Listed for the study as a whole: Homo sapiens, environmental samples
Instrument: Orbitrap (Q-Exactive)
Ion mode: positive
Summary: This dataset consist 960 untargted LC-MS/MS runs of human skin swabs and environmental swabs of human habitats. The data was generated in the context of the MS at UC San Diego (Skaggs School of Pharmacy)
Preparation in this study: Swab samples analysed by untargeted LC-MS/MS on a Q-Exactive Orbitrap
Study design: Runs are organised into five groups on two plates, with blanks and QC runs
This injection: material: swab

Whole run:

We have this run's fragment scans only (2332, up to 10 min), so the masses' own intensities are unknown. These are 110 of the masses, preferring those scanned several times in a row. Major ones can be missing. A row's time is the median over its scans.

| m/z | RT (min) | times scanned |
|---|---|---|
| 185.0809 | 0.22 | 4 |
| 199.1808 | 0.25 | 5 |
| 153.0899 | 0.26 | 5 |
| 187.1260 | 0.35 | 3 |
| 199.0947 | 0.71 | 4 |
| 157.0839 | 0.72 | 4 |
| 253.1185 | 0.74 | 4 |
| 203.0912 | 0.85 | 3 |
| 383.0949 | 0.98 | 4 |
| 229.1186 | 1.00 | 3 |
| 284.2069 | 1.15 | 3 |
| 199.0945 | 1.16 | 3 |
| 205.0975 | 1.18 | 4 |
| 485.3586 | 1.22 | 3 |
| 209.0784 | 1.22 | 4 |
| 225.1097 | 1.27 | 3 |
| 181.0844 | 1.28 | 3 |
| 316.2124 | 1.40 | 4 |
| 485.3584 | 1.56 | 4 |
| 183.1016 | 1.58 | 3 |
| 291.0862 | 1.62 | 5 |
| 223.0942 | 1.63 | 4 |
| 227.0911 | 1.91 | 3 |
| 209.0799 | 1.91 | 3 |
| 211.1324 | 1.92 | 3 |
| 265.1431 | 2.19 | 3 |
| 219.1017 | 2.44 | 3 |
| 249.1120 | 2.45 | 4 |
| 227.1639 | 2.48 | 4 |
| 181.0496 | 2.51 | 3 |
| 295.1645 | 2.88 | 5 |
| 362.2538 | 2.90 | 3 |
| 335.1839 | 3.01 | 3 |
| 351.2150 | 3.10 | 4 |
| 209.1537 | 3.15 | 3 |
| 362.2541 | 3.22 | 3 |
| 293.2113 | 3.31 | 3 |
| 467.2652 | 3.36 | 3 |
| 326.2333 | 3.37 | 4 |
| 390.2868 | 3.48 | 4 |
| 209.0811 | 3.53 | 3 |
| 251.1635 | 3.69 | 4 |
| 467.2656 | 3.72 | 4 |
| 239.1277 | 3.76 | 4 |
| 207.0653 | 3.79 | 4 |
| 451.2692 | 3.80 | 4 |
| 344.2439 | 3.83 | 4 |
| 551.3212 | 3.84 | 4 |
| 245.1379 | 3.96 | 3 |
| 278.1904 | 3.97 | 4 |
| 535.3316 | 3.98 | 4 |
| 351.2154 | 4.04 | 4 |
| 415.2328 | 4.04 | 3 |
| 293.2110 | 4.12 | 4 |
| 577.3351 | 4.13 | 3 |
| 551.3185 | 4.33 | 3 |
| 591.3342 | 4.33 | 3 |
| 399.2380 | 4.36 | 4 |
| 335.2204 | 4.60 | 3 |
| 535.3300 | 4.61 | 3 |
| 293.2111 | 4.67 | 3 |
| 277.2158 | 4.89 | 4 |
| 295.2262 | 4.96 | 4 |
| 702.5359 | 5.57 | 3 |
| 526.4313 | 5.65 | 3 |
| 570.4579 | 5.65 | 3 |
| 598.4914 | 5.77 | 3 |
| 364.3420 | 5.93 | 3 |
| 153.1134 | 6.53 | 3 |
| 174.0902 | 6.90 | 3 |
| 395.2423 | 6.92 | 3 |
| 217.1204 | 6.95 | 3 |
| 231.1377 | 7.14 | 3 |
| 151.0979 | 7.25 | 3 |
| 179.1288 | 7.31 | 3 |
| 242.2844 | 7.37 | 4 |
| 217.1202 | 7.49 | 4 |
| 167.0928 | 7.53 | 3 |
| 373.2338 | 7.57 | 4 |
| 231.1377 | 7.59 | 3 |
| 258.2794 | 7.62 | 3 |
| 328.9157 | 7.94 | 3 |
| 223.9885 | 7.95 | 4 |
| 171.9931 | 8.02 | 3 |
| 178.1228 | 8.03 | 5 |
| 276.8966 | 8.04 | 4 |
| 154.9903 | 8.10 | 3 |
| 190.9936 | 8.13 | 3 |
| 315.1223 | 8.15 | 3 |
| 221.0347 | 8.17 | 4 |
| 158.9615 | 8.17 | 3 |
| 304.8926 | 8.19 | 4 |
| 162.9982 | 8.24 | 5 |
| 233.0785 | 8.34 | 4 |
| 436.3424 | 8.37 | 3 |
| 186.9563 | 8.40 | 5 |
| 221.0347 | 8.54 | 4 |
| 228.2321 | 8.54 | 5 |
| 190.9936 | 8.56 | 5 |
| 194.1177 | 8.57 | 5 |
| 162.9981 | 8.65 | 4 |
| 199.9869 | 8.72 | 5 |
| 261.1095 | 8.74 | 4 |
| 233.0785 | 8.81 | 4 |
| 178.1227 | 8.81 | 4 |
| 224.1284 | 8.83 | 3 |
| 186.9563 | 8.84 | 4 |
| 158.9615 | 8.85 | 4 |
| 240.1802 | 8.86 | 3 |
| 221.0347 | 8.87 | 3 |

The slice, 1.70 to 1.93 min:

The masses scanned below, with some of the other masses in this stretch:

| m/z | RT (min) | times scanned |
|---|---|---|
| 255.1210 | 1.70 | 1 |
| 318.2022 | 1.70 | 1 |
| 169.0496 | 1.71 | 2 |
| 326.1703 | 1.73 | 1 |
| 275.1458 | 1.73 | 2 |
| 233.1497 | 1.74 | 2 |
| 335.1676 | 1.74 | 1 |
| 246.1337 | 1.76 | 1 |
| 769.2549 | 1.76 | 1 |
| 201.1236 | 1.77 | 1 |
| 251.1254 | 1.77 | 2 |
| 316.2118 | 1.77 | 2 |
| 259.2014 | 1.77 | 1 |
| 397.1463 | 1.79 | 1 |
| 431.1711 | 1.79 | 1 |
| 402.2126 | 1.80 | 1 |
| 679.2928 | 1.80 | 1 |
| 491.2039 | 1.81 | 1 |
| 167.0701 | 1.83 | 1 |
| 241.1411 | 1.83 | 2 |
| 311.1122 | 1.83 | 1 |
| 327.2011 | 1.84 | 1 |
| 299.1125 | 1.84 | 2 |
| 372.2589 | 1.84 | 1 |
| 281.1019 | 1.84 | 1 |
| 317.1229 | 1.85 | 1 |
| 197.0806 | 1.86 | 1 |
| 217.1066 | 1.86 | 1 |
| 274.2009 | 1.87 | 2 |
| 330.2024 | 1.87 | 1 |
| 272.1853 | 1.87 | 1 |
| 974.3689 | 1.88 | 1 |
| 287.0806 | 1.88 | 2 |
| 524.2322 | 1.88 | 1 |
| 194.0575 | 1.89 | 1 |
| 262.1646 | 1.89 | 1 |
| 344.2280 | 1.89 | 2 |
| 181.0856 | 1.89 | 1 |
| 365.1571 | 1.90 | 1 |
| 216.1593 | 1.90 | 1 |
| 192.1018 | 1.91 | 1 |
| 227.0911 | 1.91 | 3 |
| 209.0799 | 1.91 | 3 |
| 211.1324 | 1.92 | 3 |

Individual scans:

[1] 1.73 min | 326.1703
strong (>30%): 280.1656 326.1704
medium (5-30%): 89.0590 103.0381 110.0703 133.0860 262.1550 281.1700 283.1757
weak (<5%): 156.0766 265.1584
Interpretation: C15H24N3O5+; most likely C15H23N3O5 as [M+H]+. No structure assigned.
Ranked candidates for C15H23N3O5 [M+H]+:
- O=C(O)CCCCCCCC(=O)NC(Cc1cnc[nH]1)C(=O)O (in silico) 20%
- none of these 80%
Peaks:
- 326.1704 C15H24N3O5+ (precursor)
- 280.1656 C14H22N3O3+
- 262.1550 C14H20N3O2+
- 156.0766 C6H10N3O2+
- 133.0860 C6H13O3+
- 89.0590 C4H9O2+

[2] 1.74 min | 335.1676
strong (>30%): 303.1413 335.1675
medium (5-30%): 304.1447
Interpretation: Best ion formula, uncertain: C13H28NaO8+. Another ion of the same compound would help confirm this.
Peaks:
- 335.1675 C13H28NaO8+ (precursor)
- 303.1413 C12H24NaO7+

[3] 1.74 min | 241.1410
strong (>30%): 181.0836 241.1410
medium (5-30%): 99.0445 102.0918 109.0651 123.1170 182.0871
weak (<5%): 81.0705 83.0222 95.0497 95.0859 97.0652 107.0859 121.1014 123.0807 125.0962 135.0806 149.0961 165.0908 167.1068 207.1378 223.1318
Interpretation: Best ion formula, uncertain: C11H22NaO4+. A better scan would help confirm this.
Peaks:
- 241.1410 C11H22NaO4+ (precursor)
- 223.1318 C11H20NaO3+
- 181.0836 C8H14NaO3+
- 167.1068 C10H15O2+
- 149.0961 C10H13O+
- 123.1170 C9H15+
- 121.1014 C9H13+
- 109.0651 C7H9O+
- 107.0859 C8H11+
- 99.0445 C5H7O2+
- 97.0652 C6H9O+
- 95.0859 C7H11+
- 95.0497 C6H7O+
- 81.0705 C6H9+

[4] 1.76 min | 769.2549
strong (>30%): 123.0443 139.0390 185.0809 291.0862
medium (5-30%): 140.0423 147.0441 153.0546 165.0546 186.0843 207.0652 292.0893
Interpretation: Best ion formula, uncertain: C35H45O19+.
Peaks:
- 291.0862 C15H15O6+
- 207.0652 C11H11O4+
- 185.0809 C9H13O4+
- 165.0546 C9H9O3+
- 153.0546 C8H9O3+
- 147.0441 C9H7O2+
- 139.0390 C7H7O3+
- 123.0443 C7H7O2+

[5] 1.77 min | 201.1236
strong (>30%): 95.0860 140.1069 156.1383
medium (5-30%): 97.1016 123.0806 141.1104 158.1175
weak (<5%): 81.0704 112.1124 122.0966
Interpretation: Best ion formula, uncertain: C9H17N2O3+. A better scan would help confirm this.
Peaks:
- 158.1175 C8H16NO2+
- 140.1069 C8H14NO+
- 122.0966 C8H12N+
- 112.1124 C7H14N+
- 97.1016 C7H13+
- 95.0860 C7H11+
- 81.0704 C6H9+

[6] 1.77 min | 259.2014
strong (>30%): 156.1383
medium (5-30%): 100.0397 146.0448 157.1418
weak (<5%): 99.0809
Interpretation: Best ion formula, uncertain: C13H27N2O3+.
Ranked candidates for C13H26N2O3 [M+H]+:
- 2-[3-(hexanoylamino)propyl-dimethylazaniumyl]acetate, CCCCCC(=O)NCCC[N+](C)(C)CC(=O)[O-] 44%
- none of these 56%
Peaks:
- 156.1383 C9H18NO+
- 100.0397 C4H6NO2+
- 99.0809 C6H11O+

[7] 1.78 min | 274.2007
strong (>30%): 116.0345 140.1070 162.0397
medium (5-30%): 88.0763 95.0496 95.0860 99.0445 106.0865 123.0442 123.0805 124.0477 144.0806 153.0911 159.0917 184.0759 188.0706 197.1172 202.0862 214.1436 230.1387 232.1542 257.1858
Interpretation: Best ion formula, uncertain: C14H28NO4+. A better scan would help confirm this.
Peaks:
- 232.1542 C11H22NO4+
- 230.1387 C11H20NO4+
- 214.1436 C11H20NO3+
- 197.1172 C11H17O3+
- 144.0806 C10H10N+
- 140.1070 C8H14NO+
- 123.0442 C7H7O2+
- 116.0345 C4H6NO3+
- 106.0865 C4H12NO2+
- 99.0445 C5H7O2+
- 95.0860 C7H11+
- 95.0496 C6H7O+
- 88.0763 C4H10NO+

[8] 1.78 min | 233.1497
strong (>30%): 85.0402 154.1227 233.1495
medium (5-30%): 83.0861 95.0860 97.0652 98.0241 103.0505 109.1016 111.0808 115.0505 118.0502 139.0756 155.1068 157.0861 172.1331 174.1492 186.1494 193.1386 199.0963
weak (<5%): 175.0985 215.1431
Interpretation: C10H21N2O4+; most likely C10H20N2O4 as [M+H]+. No structure assigned.
Peaks:
- 233.1495 C10H21N2O4+ (precursor)
- 174.1492 C9H20NO2+
- 172.1331 C9H18NO2+
- 157.0861 C8H13O3+
- 155.1068 C9H15O2+
- 154.1227 C9H16NO+
- 139.0756 C8H11O2+
- 118.0502 C4H8NO3+
- 115.0505 C4H7N2O2+
- 111.0808 C7H11O+
- 109.1016 C8H13+
- 103.0505 C3H7N2O2+
- 98.0241 C4H4NO2+
- 97.0652 C6H9O+
- 95.0860 C7H11+
- 85.0402 C3H5N2O+
- 83.0861 C6H11+

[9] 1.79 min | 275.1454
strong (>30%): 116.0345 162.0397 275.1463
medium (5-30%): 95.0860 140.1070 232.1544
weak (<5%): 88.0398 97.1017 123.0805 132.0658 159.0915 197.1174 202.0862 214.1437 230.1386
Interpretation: Best ion formula, uncertain: C11H24NaO6+. Another ion of the same compound would help confirm this. Some main peaks are unassigned, so the spectrum may be mixed.

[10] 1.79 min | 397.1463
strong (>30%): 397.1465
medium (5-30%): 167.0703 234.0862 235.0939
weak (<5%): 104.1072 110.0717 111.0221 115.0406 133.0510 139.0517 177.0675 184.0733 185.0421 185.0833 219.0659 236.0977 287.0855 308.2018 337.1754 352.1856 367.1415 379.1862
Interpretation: C17H26NaO9+; most likely C17H26O9 as [M+Na]+. No structure assigned.
Peaks:
- 397.1465 C17H26NaO9+ (precursor)
- 235.0939 C11H16NaO4+
- 234.0862 C11H15NaO4+•
- 185.0421 C6H10NaO5+
- 167.0703 C9H11O3+

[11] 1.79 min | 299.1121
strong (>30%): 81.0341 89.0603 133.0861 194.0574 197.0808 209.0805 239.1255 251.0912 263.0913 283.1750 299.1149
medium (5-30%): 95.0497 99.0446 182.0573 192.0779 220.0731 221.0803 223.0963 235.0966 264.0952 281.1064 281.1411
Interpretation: C14H19O7+; most likely C14H18O7 as [M+H]+. No structure assigned.
Peaks:
- 299.1149 C14H19O7+ (precursor)
- 263.0913 C14H15O5+
- 251.0912 C13H15O5+
- 235.0966 C13H15O4+
- 223.0963 C12H15O4+
- 221.0803 C12H13O4+
- 220.0731 C12H12O4+•
- 209.0805 C11H13O4+
- 197.0808 C10H13O4+
- 194.0574 C10H10O4+•
- 192.0779 C11H12O3+•
- 182.0573 C9H10O4+•
- 133.0861 C6H13O3+
- 99.0446 C5H7O2+
- 95.0497 C6H7O+
- 89.0603 C4H9O2+
- 81.0341 C5H5O+

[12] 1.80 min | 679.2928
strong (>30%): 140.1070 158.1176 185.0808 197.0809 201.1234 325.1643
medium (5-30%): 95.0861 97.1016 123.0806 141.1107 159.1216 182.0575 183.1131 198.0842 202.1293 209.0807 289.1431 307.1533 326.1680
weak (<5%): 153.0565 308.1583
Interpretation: Fragments with one fitting formula: 97.1016 C7H13+, 95.0861 C7H11+. Ranked ion formulas (unconfirmed): C29H47N2O16+, score 0.29.

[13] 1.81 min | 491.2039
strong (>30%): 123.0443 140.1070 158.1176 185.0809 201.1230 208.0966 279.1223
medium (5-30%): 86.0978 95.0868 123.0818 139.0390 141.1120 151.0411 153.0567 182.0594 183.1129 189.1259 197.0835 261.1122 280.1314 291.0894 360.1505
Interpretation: C24H31N2O9+; most likely C24H30N2O9 as [M+H]+. No structure assigned.
Peaks:
- 280.1314 C15H20O5+•
- 279.1223 C15H19O5+
- 261.1122 C15H17O4+
- 208.0966 C11H14NO3+
- 201.1230 C9H17N2O3+
- 197.0835 C13H11NO+•
- 185.0809 C9H13O4+
- 183.1129 C9H15N2O2+
- 158.1176 C8H16NO2+
- 153.0567 C11H7N+•
- 140.1070 C8H14NO+
- 139.0390 C7H7O3+
- 123.0443 C7H7O2+

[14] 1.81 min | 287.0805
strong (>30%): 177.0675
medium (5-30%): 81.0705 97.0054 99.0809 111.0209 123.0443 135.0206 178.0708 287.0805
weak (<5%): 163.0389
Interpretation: [M+H]+ of C9H20O6P2, probably CCC1(COP(C)(=O)OC)COP(C)(=O)OC1.
Ranked candidates for C9H20O6P2 [M+H]+:
- CCC1(COP(C)(=O)OC)COP(C)(=O)OC1 76%
- none of these 24%
Peaks:
- 287.0805 C9H21O6P2+ (precursor)
- 177.0675 C7H14O3P+
- 163.0389 C9H7O3+
- 135.0206 C4H8O3P+
- 123.0443 C7H7O2+
- 111.0209 C2H8O3P+
- 99.0809 C6H11O+
- 97.0054 CH6O3P+
- 81.0705 C6H9+

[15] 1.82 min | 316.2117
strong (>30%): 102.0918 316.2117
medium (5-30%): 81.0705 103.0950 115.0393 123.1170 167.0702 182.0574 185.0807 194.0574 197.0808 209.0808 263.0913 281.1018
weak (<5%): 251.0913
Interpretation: C16H30NO5+; most likely C16H29NO5 as [M+H]+. No structure assigned.
Ranked candidates for C16H29NO5 [M+H]+:
- COC(=O)CCC(=O)OCCN1C(C)(C)CC(O)CC1(C)C 13%
- none of these 87%
Peaks:
- 316.2117 C16H30NO5+ (precursor)
- 185.0807 C9H13O4+
- 167.0702 C9H11O3+
- 123.1170 C9H15+
- 115.0393 C5H7O3+
- 102.0918 C5H12NO+
- 81.0705 C6H9+

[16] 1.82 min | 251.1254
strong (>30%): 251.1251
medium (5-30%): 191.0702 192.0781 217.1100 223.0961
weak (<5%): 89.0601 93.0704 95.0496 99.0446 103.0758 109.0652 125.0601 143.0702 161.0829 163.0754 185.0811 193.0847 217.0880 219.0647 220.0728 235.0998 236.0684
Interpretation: Best ion formula, uncertain: C12H20NaO4+.

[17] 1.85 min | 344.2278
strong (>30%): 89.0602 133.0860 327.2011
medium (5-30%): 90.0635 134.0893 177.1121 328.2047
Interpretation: Best structure, with high confidence: heptaethylene glycol, OCCOCCOCCOCCOCCOCCOCCO (C14H30O8, [M+NH4]+). Class: Organooxygen compounds.
Ranked candidates for C14H30O8 [M+NH4]+:
- heptaethylene glycol, OCCOCCOCCOCCOCCOCCOCCO 96%
- none of these 4%
Peaks:
- 327.2011 C14H31O8+
- 177.1121 C8H17O4+
- 133.0860 C6H13O3+
- 89.0602 C4H9O2+

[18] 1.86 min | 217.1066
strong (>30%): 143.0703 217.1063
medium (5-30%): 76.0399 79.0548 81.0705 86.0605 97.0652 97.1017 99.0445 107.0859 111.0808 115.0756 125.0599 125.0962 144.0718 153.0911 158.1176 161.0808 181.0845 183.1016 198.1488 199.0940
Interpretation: C10H17O5+; most likely C10H16O5 as [M+H]+. No structure assigned.
Peaks:
- 217.1063 C10H17O5+ (precursor)
- 161.0808 C7H13O4+
- 153.0911 C9H13O2+
- 143.0703 C7H11O3+
- 125.0599 C7H9O2+
- 115.0756 C6H11O2+
- 111.0808 C7H11O+
- 107.0859 C8H11+
- 99.0445 C5H7O2+
- 97.1017 C7H13+
- 97.0652 C6H9O+
- 81.0705 C6H9+
- 79.0548 C6H7+

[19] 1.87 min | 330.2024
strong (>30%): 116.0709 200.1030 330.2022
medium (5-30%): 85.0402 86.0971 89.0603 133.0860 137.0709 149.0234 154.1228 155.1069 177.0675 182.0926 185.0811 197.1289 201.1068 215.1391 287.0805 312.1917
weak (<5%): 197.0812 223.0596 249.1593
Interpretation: Best ion formula, uncertain: C15H28N3O5+. A better scan would help confirm this.
Peaks:
- 330.2022 C15H28N3O5+ (precursor)
- 312.1917 C15H26N3O4+
- 249.1593 C14H21N2O2+
- 215.1391 C10H19N2O3+
- 200.1030 C8H14N3O3+
- 197.1289 C10H17N2O2+
- 197.0812 C10H13O4+
- 185.0811 C9H13O4+
- 182.0926 C8H12N3O2+
- 155.1069 C9H15O2+
- 154.1228 C9H16NO+
- 149.0234 C8H5O3+
- 137.0709 C7H9N2O+
- 133.0860 C6H13O3+
- 116.0709 C5H10NO2+
- 89.0603 C4H9O2+
- 86.0971 C5H12N+
- 85.0402 C3H5N2O+

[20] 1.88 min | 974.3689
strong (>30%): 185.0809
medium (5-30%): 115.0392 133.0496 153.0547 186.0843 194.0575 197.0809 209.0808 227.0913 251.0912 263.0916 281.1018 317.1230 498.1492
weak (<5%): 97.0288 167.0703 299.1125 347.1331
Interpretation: Best ion formula, uncertain: C40H64NO26+.
Peaks:
- 347.1331 C15H23O9+
- 317.1230 C14H21O8+
- 299.1125 C14H19O7+
- 281.1018 C14H17O6+
- 263.0916 C14H15O5+
- 251.0912 C13H15O5+
- 227.0913 C11H15O5+
- 209.0808 C11H13O4+
- 197.0809 C10H13O4+
- 185.0809 C9H13O4+
- 167.0703 C9H11O3+
- 153.0547 C8H9O3+
- 133.0496 C5H9O4+
- 115.0392 C5H7O3+
- 97.0288 C5H5O2+

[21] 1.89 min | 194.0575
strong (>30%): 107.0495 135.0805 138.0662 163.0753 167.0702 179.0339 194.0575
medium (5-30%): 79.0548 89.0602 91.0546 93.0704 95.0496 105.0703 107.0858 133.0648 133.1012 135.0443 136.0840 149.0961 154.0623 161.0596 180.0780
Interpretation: Fragments with one fitting formula: 138.0662 C6H8N3O+, 95.0496 C6H7O+, 91.0546 C7H7+, 89.0602 C4H9O2+, 79.0548 C6H7+.

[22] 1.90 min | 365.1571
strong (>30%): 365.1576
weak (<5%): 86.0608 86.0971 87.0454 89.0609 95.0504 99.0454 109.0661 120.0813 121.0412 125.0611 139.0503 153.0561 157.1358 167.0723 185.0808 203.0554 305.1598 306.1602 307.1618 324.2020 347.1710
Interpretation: Elutes with scan 17, and together they fit one molecule, C14H30O8, as [M+NH4]+ there and [M+K]+ here. Going by this scan only: Fragments with one fitting formula: 139.0503 C6H7N2O2+, 120.0813 C8H10N+, 86.0971 C5H12N+, 86.0608 C4H8NO+.

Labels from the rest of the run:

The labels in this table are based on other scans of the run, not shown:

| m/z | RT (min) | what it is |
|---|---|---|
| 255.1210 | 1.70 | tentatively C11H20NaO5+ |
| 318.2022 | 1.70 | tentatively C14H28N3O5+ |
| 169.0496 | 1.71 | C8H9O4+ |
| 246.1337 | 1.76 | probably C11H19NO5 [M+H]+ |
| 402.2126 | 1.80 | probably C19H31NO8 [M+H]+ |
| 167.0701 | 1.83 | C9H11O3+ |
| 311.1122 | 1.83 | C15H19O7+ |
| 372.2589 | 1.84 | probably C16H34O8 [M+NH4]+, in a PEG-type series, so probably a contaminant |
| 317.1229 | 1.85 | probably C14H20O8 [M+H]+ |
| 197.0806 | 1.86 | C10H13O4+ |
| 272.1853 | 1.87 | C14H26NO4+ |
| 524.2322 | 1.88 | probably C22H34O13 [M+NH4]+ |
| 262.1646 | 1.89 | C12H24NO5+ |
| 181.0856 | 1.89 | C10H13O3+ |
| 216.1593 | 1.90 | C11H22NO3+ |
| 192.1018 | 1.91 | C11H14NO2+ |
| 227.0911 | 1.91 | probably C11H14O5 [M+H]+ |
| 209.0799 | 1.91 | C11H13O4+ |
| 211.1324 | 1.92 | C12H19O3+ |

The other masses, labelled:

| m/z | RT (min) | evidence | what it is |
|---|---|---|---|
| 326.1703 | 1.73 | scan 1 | probably C15H23N3O5 [M+H]+ |
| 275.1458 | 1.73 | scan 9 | tentatively C11H24NaO6+ (the spectrum may be mixed) |
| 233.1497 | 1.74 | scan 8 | probably C10H20N2O4 [M+H]+ |
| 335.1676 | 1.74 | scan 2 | tentatively C13H28NaO8+ |
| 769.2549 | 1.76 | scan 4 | tentatively C35H45O19+ |
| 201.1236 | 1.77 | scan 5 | tentatively C9H17N2O3+ |
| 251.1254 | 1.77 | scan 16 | tentatively C12H20NaO4+ |
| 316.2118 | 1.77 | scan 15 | probably C16H29NO5 [M+H]+ |
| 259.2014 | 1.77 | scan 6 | tentatively C13H27N2O3+ |
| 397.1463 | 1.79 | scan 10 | probably C17H26O9 [M+Na]+ |
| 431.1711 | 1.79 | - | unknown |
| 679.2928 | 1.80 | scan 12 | unknown |
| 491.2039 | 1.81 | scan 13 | probably C24H30N2O9 [M+H]+ |
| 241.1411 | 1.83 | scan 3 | tentatively C11H22NaO4+ |
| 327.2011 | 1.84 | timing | probably [M+H]+ of the molecule that gives 344.2280 (heptaethylene glycol), usually a lab contaminant |
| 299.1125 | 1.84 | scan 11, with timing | probably [M+H-H2O]+ of the molecule that gives 317.1229 (C14H20O8) |
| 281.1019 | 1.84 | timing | probably [M+H-2H2O]+ of the molecule that gives 317.1229 (C14H20O8) |
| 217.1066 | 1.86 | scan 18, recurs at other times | probably C10H16O5 [M+H]+ (perhaps background, or a peak's tail) |
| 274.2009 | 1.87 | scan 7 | tentatively C14H28NO4+ |
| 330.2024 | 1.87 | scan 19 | tentatively C15H28N3O5+ |
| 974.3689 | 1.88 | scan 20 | tentatively C40H64NO26+ |
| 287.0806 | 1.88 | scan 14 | likely CCC1(COP(C)(=O)OC)COP(C)(=O)OC1, C9H20O6P2 [M+H]+, usually a lab contaminant |
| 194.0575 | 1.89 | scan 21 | unknown |
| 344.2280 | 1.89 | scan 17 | heptaethylene glycol, C14H30O8 [M+NH4]+, usually a lab contaminant |
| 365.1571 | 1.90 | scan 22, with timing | probably [M+K]+ of the molecule that gives 344.2280 (heptaethylene glycol), usually a lab contaminant |

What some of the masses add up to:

- At 1.85 min, 3 masses probably come from one molecule, C14H20O8: 317.1229 [M+H]+, 299.1125 [M+H-H2O]+ and 281.1019 [M+H-2H2O]+.
- At 1.89 min, 3 masses probably come from one molecule, heptaethylene glycol (C14H30O8), usually a lab contaminant: 344.2280 [M+NH4]+, 327.2011 [M+H]+ and 365.1571 [M+K]+.